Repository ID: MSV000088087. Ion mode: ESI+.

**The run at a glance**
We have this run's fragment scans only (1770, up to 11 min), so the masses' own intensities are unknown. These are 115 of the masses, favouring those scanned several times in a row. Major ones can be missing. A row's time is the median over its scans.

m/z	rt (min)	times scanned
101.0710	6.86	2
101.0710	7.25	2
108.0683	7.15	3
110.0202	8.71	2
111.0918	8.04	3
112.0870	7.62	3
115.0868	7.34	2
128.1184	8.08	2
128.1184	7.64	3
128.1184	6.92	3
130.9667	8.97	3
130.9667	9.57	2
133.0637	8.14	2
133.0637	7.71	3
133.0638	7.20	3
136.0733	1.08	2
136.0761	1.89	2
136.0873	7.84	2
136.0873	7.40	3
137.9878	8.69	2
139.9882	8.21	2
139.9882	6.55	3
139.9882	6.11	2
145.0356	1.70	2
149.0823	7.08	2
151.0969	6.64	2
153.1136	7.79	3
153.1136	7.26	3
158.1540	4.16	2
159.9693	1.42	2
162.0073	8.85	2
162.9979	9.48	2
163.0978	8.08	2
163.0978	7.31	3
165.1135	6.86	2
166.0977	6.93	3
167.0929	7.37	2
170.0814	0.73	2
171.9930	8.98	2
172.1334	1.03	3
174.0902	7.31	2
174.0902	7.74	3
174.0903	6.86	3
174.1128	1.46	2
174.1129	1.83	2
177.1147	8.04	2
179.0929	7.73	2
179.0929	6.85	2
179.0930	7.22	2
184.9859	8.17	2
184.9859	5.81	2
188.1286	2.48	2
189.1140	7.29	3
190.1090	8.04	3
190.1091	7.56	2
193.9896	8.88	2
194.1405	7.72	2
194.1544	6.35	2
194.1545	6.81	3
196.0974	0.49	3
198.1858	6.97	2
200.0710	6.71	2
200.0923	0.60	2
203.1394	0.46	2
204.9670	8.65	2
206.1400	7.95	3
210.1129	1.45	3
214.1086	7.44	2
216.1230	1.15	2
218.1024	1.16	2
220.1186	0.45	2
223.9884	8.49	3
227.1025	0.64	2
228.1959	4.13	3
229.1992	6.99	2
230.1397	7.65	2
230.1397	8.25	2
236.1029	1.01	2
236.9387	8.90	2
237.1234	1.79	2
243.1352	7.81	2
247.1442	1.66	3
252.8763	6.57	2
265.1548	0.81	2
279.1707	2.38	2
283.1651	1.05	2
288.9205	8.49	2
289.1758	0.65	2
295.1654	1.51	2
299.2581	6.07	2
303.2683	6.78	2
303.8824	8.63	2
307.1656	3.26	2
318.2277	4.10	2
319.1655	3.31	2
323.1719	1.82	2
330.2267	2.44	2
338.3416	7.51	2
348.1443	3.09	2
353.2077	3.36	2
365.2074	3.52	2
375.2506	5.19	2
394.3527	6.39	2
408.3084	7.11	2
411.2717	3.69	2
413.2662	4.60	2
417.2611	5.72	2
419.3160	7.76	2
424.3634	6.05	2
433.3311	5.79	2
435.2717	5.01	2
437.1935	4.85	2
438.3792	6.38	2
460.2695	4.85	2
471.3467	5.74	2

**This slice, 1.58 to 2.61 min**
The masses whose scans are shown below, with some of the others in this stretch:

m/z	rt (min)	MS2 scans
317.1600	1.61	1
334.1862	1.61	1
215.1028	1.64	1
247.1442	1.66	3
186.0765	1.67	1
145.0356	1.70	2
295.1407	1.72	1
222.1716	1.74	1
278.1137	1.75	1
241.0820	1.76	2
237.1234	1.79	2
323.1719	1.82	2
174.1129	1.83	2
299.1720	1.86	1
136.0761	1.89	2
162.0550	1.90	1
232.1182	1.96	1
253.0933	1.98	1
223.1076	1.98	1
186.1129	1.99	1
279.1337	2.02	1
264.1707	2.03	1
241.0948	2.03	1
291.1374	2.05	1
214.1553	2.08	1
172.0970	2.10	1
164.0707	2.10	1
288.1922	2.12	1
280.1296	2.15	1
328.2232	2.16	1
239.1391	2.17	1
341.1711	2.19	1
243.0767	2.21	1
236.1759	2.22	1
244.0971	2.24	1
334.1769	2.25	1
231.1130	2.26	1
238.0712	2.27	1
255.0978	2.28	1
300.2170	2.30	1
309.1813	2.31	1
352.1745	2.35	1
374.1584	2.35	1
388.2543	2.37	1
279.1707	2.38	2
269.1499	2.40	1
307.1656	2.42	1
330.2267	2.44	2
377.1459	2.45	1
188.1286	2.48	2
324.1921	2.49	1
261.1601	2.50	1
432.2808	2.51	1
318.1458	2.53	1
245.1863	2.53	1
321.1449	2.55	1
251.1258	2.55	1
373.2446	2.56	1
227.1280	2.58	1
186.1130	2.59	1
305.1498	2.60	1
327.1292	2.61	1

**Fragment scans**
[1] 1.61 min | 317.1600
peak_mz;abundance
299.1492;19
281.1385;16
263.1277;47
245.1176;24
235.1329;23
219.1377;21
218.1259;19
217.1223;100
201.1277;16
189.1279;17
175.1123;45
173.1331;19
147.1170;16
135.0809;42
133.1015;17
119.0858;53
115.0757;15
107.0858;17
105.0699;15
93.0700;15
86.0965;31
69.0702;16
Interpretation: Mass differences fit H2O to 299.1492, 2 H2O to 281.1385, 3 H2O to 263.1277. By mass alone: 147.1170 C11H15+, 135.0809 C9H11O+, 133.1015 C10H13+, 119.0858 C9H11+, 115.0757 C6H11O2+, 107.0858 C8H11+, 105.0699 C8H9+, 93.0700 C7H9+, 86.0965 C5H12N+, 69.0702 C5H9+. No confident formula. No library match.

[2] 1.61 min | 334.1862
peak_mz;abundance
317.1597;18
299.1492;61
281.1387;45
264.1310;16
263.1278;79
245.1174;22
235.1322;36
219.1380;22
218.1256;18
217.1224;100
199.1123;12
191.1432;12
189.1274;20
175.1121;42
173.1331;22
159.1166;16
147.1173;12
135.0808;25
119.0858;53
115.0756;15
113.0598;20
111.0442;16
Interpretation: Likely formula C15H24O7 ([M+NH4]+, ion C15H28NO7+). Confidence 0.97.
Annotated peaks:
  111.0442: C6H7O2+
  113.0598: C6H9O2+
  115.0756: C6H11O2+
  119.0858: C9H11+
  135.0808: C9H11O+
  147.1173: C11H15+
  159.1166: C12H15+
  173.1331: C13H17+
  175.1121: C12H15O+
  189.1274: C13H17O+
  191.1432: C13H19O+
  199.1123: C14H15O+
  217.1224: C14H17O2+
  219.1380: C14H19O2+
  235.1322: C14H19O3+
  245.1174: C15H17O3+
  263.1278: C15H19O4+
  281.1387: C15H21O5+ (loss of 2 H2O + NH3)
  299.1492: C15H23O6+ (loss of H2O + NH3)
  317.1597: C15H25O7+ (loss of NH3)

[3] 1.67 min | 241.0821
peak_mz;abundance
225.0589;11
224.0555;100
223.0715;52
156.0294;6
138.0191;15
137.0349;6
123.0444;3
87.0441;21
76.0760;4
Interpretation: Likely formula C10H12N2O5 ([M+H]+, ion C10H13N2O5+). Confidence 0.87.
Annotated peaks:
  87.0441: C4H7O2+ (loss of C6H6N2O3)
  137.0349: C6H5N2O2+ (loss of C4H8O3)
  138.0191: C6H4NO3+ (loss of C4H9NO2)
  156.0294: C6H6NO4+ (loss of C4H7NO)
  223.0715: C10H11N2O4+ (loss of H2O)
  224.0555: C10H10NO5+ (loss of NH3)

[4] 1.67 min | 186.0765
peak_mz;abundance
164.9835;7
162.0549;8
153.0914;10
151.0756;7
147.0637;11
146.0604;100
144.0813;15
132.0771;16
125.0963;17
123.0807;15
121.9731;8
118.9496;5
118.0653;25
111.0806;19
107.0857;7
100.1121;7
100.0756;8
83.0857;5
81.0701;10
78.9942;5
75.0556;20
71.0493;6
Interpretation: By mass alone: 123.0807 C8H11O+, 118.0653 C8H8N+, 111.0806 C7H11O+, 107.0857 C8H11+, 100.0756 C5H10NO+, 83.0857 C6H11+, 81.0701 C6H9+, 75.0556 C2H7N2O+, 71.0493 C4H7O+. No confident formula. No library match.

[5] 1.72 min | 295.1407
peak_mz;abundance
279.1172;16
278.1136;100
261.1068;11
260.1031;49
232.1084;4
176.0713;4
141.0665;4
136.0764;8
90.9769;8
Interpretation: Likely formula C13H15N3O4 ([M+NH4]+, ion C13H19N4O4+). Confidence 0.81.
Annotated peaks:
  136.0764: C8H10NO+ (loss of C5H9N3O3)
  260.1031: C13H14N3O3+ (loss of H2O + NH3)
  278.1136: C13H16N3O4+ (loss of NH3)

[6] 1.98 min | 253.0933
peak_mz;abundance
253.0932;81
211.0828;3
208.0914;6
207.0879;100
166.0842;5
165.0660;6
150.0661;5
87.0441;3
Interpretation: Likely formula C10H12N4O4 ([M+H]+, ion C10H13N4O4+). Confidence 0.94.
Annotated peaks:
  150.0661: C7H8N3O+ (loss of C3H5NO3)
  165.0660: C8H9N2O2+ (loss of C2H4N2O2)
  207.0879: C9H11N4O2+ (loss of CH2O2)
  253.0932: C10H13N4O4+ precursor
Candidates for C10H12N4O4 [M+H]+, with the chance of each:
  2-(1,3,7-trimethyl-2,6-dioxopurin-8-yl)acetic acid, Cn1c(=O)c2c(nc(CC(=O)O)n2C)n(C)c1=O, p=0.14
  2-(1,3,9-trimethyl-2,6-dioxopurin-8-yl)acetic acid, Cn1c(=O)c2nc(CC(=O)O)n(C)c2n(C)c1=O, p=0.04
  CC(C(=O)O)c1nc2c([nH]1)c(=O)n(C)c(=O)n2C (in silico), p=0.04
  other, p=0.78

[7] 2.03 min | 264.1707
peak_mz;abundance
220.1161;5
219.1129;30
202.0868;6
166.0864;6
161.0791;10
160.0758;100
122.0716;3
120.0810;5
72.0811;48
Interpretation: Likely formula C14H18N2O2 ([M+NH4]+, ion C14H22N3O2+). Confidence 0.71.
Annotated peaks:
  72.0811: C4H10N+ (loss of C10H12N2O2)
  120.0810: C8H10N+ (loss of C6H12N2O2)
  160.0758: C10H10NO+ (loss of C4H12N2O)
  166.0864: C9H12NO2+ (loss of C5H10N2)
  219.1129: C12H15N2O2+ (loss of C2H7N)
Candidates for C14H18N2O2 [M+NH4]+, with the chance of each:
  4-AcO-DMT, CC(=O)Oc1cccc2[nH]cc(CCN(C)C)c12, p=0.06
  N-[2-(5-hydroxy-1H-indol-3-yl)ethyl]-2-methylpropanamide, CC(C)C(=O)NCCc1c[nH]c2ccc(O)cc12, p=0.04
  other, p=0.90

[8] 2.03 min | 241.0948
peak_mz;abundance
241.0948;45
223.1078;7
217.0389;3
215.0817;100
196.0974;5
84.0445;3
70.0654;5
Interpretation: Ion formula probably C9H18KN2O3+. This ion alone may not settle the call. Much of the strong signal is not assigned to this ion.

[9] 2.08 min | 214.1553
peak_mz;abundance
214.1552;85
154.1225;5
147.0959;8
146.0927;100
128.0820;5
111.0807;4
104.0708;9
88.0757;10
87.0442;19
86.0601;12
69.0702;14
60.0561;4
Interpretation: Likely formula C10H19N3O2 ([M+H]+, ion C10H20N3O2+). Confidence 0.96.
Annotated peaks:
  69.0702: C5H9+ (loss of C5H11N3O2)
  86.0601: C4H8NO+ (loss of C6H12N2O)
  87.0442: C4H7O2+ (loss of C6H13N3)
  88.0757: C4H10NO+ (loss of C6H10N2O)
  104.0708: C4H10NO2+ (loss of C6H10N2)
  111.0807: C7H11O+ (loss of C3H9N3O)
  128.0820: C5H10N3O+ (loss of C5H10O)
  146.0927: C5H12N3O2+ (loss of C5H8)
  154.1225: C9H16NO+ (loss of CH4N2O)
  214.1552: C10H20N3O2+ precursor
Candidates for C10H19N3O2 [M+H]+, with the chance of each:
  CC(C)=CCNC(N)=NCCCC(=O)O, p=0.21
  N-(3-carboxypropyl)-N-(3-methyl-2-butenyl) guanidine, CC(C)=CCN(CCCC(=O)O)C(=N)N, p=0.10
  CC(C)=CCOC(=O)CCCN=C(N)N (in silico), p=0.06
  other, p=0.63

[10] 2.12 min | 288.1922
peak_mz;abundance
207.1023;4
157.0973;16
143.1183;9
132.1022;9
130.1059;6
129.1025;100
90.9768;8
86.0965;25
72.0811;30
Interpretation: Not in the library, but it fragments like ValylIsoleucine (CCC(C)C(NC(=O)C(N)C(C)C)C(=O)O) offset by +57.0215 = +C2H3NO. That gives C13H25N3O4 ([M+H]+). The formula is firmer than the structure.
Annotated peaks:
  72.0811: C4H10N+
  86.0965: C5H12N+
  129.1025: C6H13N2O+ (loss of C7H13NO3)
  132.1022: C6H14NO2+ (loss of C7H12N2O2)
  143.1183: C7H15N2O+ (loss of C6H11NO3)

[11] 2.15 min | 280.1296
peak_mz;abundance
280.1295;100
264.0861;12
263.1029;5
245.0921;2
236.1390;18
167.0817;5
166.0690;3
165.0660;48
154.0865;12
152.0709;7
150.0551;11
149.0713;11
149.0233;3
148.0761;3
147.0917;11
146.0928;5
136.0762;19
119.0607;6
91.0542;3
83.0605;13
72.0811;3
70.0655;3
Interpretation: Level 4: C13H17N3O4 | [M+H]+.
Annotated peaks:
  70.0655: C4H8N+
  72.0811: C4H10N+
  83.0605: C4H7N2+ (loss of C9H11NO4)
  91.0542: C7H7+ (loss of C6H11N3O4)
  119.0607: C7H7N2+ (loss of C6H11NO4)
  136.0762: C8H10NO+ (loss of C5H8N2O3)
  146.0928: C5H12N3O2+ (loss of C8H6O2)
  147.0917: C9H11N2+ (loss of C4H7NO4)
  148.0761: C9H10NO+ (loss of C4H8N2O3)
  149.0233: C8H5O3+ (loss of C5H13N3O)
  149.0713: C8H9N2O+ (loss of C5H9NO3)
  150.0551: C8H8NO2+ (loss of C5H10N2O2)
  152.0709: C8H10NO2+ (loss of C5H8N2O2)
  154.0865: C8H12NO2+ (loss of C5H6N2O2)
  165.0660: C8H9N2O2+ (loss of C5H9NO2)
  167.0817: C8H11N2O2+ (loss of C5H7NO2)
  236.1390: C12H18N3O2+ (loss of CO2)
  245.0921: C13H13N2O3+ (loss of H2O + NH3)
  263.1029: C13H15N2O4+ (loss of NH3)
  280.1295: C13H18N3O4+ precursor

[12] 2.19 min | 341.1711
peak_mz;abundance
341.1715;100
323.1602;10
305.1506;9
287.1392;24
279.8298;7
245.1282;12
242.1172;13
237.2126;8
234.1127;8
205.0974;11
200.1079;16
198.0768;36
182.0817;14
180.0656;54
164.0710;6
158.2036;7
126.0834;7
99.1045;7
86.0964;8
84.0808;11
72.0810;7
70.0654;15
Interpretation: Likely formula C16H24N2O6 ([M+H]+, ion C16H25N2O6+). Confidence 0.91. Likely class: Pyridines and derivatives.
Annotated peaks:
  70.0654: C4H8N+
  72.0810: C4H10N+
  84.0808: C5H10N+
  86.0964: C5H12N+
  164.0710: C9H10NO2+ (loss of C7H15NO4)
  180.0656: C9H10NO3+ (loss of C7H15NO3)
  182.0817: C9H12NO3+ (loss of C7H13NO3)
  198.0768: C9H12NO4+ (loss of C7H13NO2)
  200.1079: C13H14NO+
  205.0974: C11H13N2O2+ (loss of C5H12O4)
  234.1127: C13H16NO3+ (loss of C3H9NO3)
  242.1172: C15H16NO2+
  245.1282: C14H17N2O2+
  287.1392: C16H19N2O3+ (loss of 3 H2O)
  305.1506: C16H21N2O4+ (loss of 2 H2O)
  323.1602: C16H23N2O5+ (loss of H2O)
  341.1715: C16H25N2O6+ precursor
Candidates for C16H24N2O6 [M+H]+, with the chance of each:
  Pirisudanol, Cc1ncc(COC(=O)CCC(=O)OCCN(C)C)c(CO)c1O, p=0.41
  other, p=0.59

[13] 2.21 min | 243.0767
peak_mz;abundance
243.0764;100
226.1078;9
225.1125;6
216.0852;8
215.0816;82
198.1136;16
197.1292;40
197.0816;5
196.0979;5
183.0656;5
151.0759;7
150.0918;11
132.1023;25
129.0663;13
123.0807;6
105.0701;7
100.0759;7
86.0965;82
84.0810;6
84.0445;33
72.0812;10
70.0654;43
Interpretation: Likely formula C13H10N2O3 ([M+H]+, ion C13H11N2O3+).

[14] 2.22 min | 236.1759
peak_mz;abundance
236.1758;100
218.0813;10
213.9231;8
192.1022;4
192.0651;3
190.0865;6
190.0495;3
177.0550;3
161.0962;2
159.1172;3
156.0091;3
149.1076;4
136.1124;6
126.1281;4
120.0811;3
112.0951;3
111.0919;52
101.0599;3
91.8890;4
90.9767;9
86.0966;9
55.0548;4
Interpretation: Ion formula probably C13H22N3O+. Confidence 0.59.
Annotated peaks:
  55.0548: C4H7+ (loss of C9H15N3O)
  86.0966: C5H12N+ (loss of C8H10N2O)
  111.0919: C6H11N2+ (loss of C7H11NO)
  120.0811: C8H10N+ (loss of C5H12N2O)
  126.1281: C8H16N+ (loss of C5H6N2O)
  136.1124: C9H14N+ (loss of C4H8N2O)
  149.1076: C9H13N2+ (loss of C4H9NO)
  159.1172: C12H15+ (loss of CH7N3O)
  161.0962: C11H13O+ (loss of C2H9N3)
  236.1758: C13H22N3O+ precursor

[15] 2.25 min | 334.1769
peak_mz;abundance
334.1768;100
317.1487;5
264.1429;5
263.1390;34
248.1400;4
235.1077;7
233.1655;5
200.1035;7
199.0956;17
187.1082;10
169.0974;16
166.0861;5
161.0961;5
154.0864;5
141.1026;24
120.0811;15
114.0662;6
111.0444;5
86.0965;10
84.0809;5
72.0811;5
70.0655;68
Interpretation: Likely formula C17H23N3O4 ([M+H]+, ion C17H24N3O4+). Confidence 0.97.
Annotated peaks:
  70.0655: C4H8N+
  72.0811: C4H10N+
  84.0809: C5H10N+
  86.0965: C5H12N+
  111.0444: C6H7O2+
  114.0662: C4H8N3O+
  120.0811: C8H10N+
  141.1026: C7H13N2O+ (loss of C10H11NO3)
  154.0864: C8H12NO2+ (loss of C9H12N2O2)
  161.0961: C11H13O+ (loss of C6H11N3O3)
  166.0861: C9H12NO2+ (loss of C8H12N2O2)
  169.0974: C8H13N2O2+ (loss of C9H11NO2)
  187.1082: C8H15N2O3+ (loss of C9H9NO)
  199.0956: C8H13N3O3+•
  200.1035: C8H14N3O3+ (loss of C9H10O)
  233.1655: C14H21N2O+ (loss of C3H3NO3)
  235.1077: C12H15N2O3+ (loss of C5H9NO)
  248.1400: C13H18N3O2+ (loss of C4H6O2)
  263.1390: C14H19N2O3+ (loss of C3H5NO)
  334.1768: C17H24N3O4+ precursor
Candidates for C17H23N3O4 [M+H]+, with the chance of each:
  Ala-Pro-Phe, CC(N)C(=O)N1CCCC1C(=O)NC(Cc1ccccc1)C(=O)O, p=0.11
  other, p=0.89

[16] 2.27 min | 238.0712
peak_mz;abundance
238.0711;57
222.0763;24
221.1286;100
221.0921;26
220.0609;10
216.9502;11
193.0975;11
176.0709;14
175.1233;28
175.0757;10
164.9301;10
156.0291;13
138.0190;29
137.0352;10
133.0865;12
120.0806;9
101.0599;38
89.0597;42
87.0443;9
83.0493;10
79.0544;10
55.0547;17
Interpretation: Ion formula C11H12NO5+; adduct and structure open. This ion alone may not settle the call.

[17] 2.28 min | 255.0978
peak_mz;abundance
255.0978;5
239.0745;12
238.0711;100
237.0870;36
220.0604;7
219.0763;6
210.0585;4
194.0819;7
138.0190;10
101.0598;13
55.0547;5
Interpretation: Ion formula C11H15N2O5+; adduct and structure open. Confidence 1.00.
Annotated peaks:
  55.0547: C4H7+
  101.0598: C5H9O2+ (loss of C6H6N2O3)
  138.0190: C6H4NO3+ (loss of C5H11NO2)
  194.0819: C10H12NO3+ (loss of CH3NO2)
  219.0763: C11H11N2O3+ (loss of 2 H2O)
  220.0604: C11H10NO4+ (loss of H2O + NH3)
  237.0870: C11H13N2O4+ (loss of H2O)
  238.0711: C11H12NO5+ (loss of NH3)
  255.0978: C11H15N2O5+ precursor

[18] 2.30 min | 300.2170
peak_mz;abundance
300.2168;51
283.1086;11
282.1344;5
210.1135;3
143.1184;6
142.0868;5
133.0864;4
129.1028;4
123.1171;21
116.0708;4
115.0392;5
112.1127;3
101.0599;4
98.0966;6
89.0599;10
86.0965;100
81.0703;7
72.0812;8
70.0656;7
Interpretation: Ion formula C16H30NO4+; adduct and structure open. Confidence 0.99.
Annotated peaks:
  70.0656: C4H8N+
  72.0812: C4H10N+
  81.0703: C6H9+
  86.0965: C5H12N+
  98.0966: C6H12N+
  101.0599: C5H9O2+ (loss of C11H21NO2)
  115.0392: C5H7O3+ (loss of C11H23NO)
  116.0708: C5H10NO2+ (loss of C11H20O2)
  123.1171: C9H15+ (loss of C7H15NO4)
  142.0868: C7H12NO2+ (loss of C9H18O2)
  300.2168: C16H30NO4+ precursor
Candidates for C16H29NO4 [M+H]+, with the chance of each:
  CCN1C(C)(C)CC(OC(=O)CCCC(=O)O)CC1(C)C (in silico), p=0.11
  CCN1C(C)(C)CC(OC(=O)CCC(=O)OC)CC1(C)C, p=0.04
  CN1C(C)(C)CC(OC(=O)CCCCC(=O)O)CC1(C)C, p=0.04
  other, p=0.81

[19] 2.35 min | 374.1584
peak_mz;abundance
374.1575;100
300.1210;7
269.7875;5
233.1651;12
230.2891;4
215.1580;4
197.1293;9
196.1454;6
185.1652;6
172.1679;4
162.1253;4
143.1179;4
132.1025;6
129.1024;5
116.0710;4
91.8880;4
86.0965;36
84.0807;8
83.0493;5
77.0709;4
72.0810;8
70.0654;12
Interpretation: Ion formula probably C18H25NNaO6+. This ion alone may not settle the call. Confidence 0.69.
Annotated peaks:
  70.0654: C4H8N+
  72.0810: C4H10N+
  83.0493: C5H7O+
  84.0807: C5H10N+
  86.0965: C5H12N+
  116.0710: C5H10NO2+
  132.1025: C6H14NO2+
  162.1253: C9H17NNa+
  300.1210: C15H19NNaO4+ (loss of C3H6O2)
  374.1575: C18H25NNaO6+ precursor

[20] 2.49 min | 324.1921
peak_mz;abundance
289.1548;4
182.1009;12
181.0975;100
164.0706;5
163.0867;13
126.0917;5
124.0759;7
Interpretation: Ion formula probably C16H26N3O4+. This ion alone may not settle the call. Confidence 0.61.
Annotated peaks:
  124.0759: C7H10NO+
  126.0917: C7H12NO+ (loss of C9H14N2O3)
  163.0867: C9H11N2O+ (loss of C7H15NO3)
  164.0706: C9H10NO2+ (loss of C7H16N2O2)
  181.0975: C9H13N2O2+ (loss of C7H13NO2)

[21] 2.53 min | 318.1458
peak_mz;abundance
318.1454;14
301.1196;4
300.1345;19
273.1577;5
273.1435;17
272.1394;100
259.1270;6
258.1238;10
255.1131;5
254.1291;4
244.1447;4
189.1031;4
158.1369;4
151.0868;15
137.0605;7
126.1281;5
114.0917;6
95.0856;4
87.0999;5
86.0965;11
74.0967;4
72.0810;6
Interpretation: Likely formula C16H19N3O4 ([M+H]+, ion C16H20N3O4+). Confidence 0.73.
Annotated peaks:
  72.0810: C4H10N+
  74.0967: C4H12N+
  86.0965: C5H12N+
  114.0917: C6H12NO+
  126.1281: C8H16N+ (loss of C8H4N2O4)
  137.0605: C8H9O2+ (loss of C8H11N3O2)
  151.0868: C8H11N2O+ (loss of C8H9NO3)
  189.1031: C11H13N2O+ (loss of C5H7NO3)
  244.1447: C14H18N3O+ (loss of C2H2O3)
  254.1291: C15H16N3O+ (loss of CH2O2 + H2O)
  255.1131: C15H15N2O2+ (loss of CH5NO2)
  258.1238: C14H16N3O2+ (loss of C2H4O2)
  272.1394: C15H18N3O2+ (loss of CH2O2)
  300.1345: C16H18N3O3+ (loss of H2O)
  301.1196: C16H17N2O4+ (loss of NH3)
  318.1454: C16H20N3O4+ precursor

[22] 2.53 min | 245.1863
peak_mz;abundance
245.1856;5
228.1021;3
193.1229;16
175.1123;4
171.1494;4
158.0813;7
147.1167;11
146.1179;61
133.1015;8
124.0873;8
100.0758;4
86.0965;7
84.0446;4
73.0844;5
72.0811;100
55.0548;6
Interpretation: Level 3: related to the [M+H]+ ion of Valylproline, CC(C)C(N)C(=O)N1CCCC1C(=O)O, with +C2H6 (+30.0470 Da). So [M+H]+ of C12H24N2O3. Treat the relationship as a lead only.
Annotated peaks:
  55.0548: C4H7+ (loss of C8H18N2O3)
  72.0811: C4H10N+ (loss of C8H15NO3)
  84.0446: C4H6NO+ (loss of C8H19NO2)
  86.0965: C5H12N+ (loss of C7H13NO3)
  146.1179: C7H16NO2+ (loss of C5H9NO)
  147.1167: C11H15+
  245.1856: C12H25N2O3+ precursor

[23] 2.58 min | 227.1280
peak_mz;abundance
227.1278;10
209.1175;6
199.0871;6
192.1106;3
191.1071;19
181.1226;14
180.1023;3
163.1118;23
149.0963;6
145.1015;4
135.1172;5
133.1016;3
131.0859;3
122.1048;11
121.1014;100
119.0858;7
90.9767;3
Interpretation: Level 3: related to the [M+H]+ ion of 2-Methyl-3-methoxy-4-phenylbutyric acid, COC(Cc1ccccc1)C(C)C(=O)O, with +H2O (+18.0106 Da). That gives C12H19O4+. The scaffold is a hypothesis.
Annotated peaks:
  119.0858: C9H11+ (loss of C3H8O4)
  121.1014: C9H13+ (loss of C3H6O4)
  131.0859: C10H11+
  135.1172: C10H15+ (loss of C2H4O4)
  145.1015: C11H13+
  149.0963: C10H13O+ (loss of C2H6O3)
  163.1118: C11H15O+ (loss of CH2O2 + H2O)
  181.1226: C11H17O2+ (loss of CH2O2)
  191.1071: C12H15O2+ (loss of 2 H2O)
  209.1175: C12H17O3+ (loss of H2O)
  227.1278: C12H19O4+ precursor

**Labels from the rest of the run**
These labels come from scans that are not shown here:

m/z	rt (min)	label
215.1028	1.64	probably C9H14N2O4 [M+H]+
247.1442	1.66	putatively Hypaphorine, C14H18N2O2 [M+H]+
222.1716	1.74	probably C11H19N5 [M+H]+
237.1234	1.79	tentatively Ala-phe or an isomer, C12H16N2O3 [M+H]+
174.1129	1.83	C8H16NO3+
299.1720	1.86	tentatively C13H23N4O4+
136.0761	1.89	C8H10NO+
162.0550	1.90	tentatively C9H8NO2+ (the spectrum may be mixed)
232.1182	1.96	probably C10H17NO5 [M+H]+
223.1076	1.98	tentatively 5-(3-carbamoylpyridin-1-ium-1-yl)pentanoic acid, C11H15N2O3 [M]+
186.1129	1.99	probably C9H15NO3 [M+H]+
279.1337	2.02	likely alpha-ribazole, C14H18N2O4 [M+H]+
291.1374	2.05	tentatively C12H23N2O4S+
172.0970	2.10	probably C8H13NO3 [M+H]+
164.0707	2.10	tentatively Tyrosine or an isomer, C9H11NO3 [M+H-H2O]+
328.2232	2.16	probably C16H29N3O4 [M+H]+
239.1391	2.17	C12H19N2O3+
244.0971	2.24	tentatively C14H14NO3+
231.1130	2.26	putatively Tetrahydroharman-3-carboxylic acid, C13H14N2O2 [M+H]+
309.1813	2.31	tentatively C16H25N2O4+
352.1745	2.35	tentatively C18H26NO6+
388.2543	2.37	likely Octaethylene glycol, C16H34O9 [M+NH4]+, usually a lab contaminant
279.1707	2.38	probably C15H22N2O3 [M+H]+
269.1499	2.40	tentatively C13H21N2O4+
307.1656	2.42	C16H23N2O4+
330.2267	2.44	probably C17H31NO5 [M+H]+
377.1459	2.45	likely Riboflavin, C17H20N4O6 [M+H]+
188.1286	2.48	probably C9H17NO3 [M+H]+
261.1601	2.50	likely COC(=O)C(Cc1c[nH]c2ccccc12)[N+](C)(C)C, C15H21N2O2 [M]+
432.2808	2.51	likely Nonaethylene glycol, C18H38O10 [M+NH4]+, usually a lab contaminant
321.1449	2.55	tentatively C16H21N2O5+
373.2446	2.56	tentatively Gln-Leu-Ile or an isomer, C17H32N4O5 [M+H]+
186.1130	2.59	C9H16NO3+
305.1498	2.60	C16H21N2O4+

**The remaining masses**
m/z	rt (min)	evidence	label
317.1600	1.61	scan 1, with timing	probably [M+H]+ of the molecule that gives 334.1862 (C15H24O7)
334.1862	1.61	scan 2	probably C15H24O7 [M+NH4]+
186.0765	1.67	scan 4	unassigned
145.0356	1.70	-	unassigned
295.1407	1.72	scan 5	probably C13H15N3O4 [M+NH4]+
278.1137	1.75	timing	probably [M+H]+ of the molecule that gives 295.1407 (C13H15N3O4)
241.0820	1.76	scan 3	probably C10H12N2O5 [M+H]+
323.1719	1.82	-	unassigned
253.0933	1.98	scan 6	probably C10H12N4O4 [M+H]+
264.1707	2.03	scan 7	probably C14H18N2O2 [M+NH4]+
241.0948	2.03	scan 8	tentatively C9H18KN2O3+ (the spectrum may be mixed)
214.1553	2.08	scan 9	probably C10H19N3O2 [M+H]+
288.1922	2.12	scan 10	probably C13H25N3O4 [M+H]+
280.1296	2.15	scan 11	probably C13H17N3O4 [M+H]+
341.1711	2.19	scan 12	probably C16H24N2O6 [M+H]+
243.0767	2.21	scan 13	probably C13H10N2O3 [M+H]+
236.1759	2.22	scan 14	tentatively C13H22N3O+
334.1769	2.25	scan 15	probably C17H23N3O4 [M+H]+
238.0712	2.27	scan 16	probably C11H12NO5+
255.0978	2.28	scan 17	C11H15N2O5+
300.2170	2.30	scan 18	C16H30NO4+
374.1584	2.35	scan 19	tentatively C18H25NNaO6+
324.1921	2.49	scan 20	tentatively C16H26N3O4+
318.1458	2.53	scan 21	probably C16H19N3O4 [M+H]+
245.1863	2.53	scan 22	probably C12H24N2O3 [M+H]+
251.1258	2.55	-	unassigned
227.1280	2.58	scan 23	C12H19O4+
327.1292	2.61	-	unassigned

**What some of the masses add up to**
- At 1.61 min, 2 masses probably come from one molecule, C15H24O7: 334.1862 [M+NH4]+ and 317.1600 [M+H]+.
- At 1.72 min, 2 masses probably come from one molecule, C13H15N3O4: 295.1407 [M+NH4]+ and 278.1137 [M+H]+.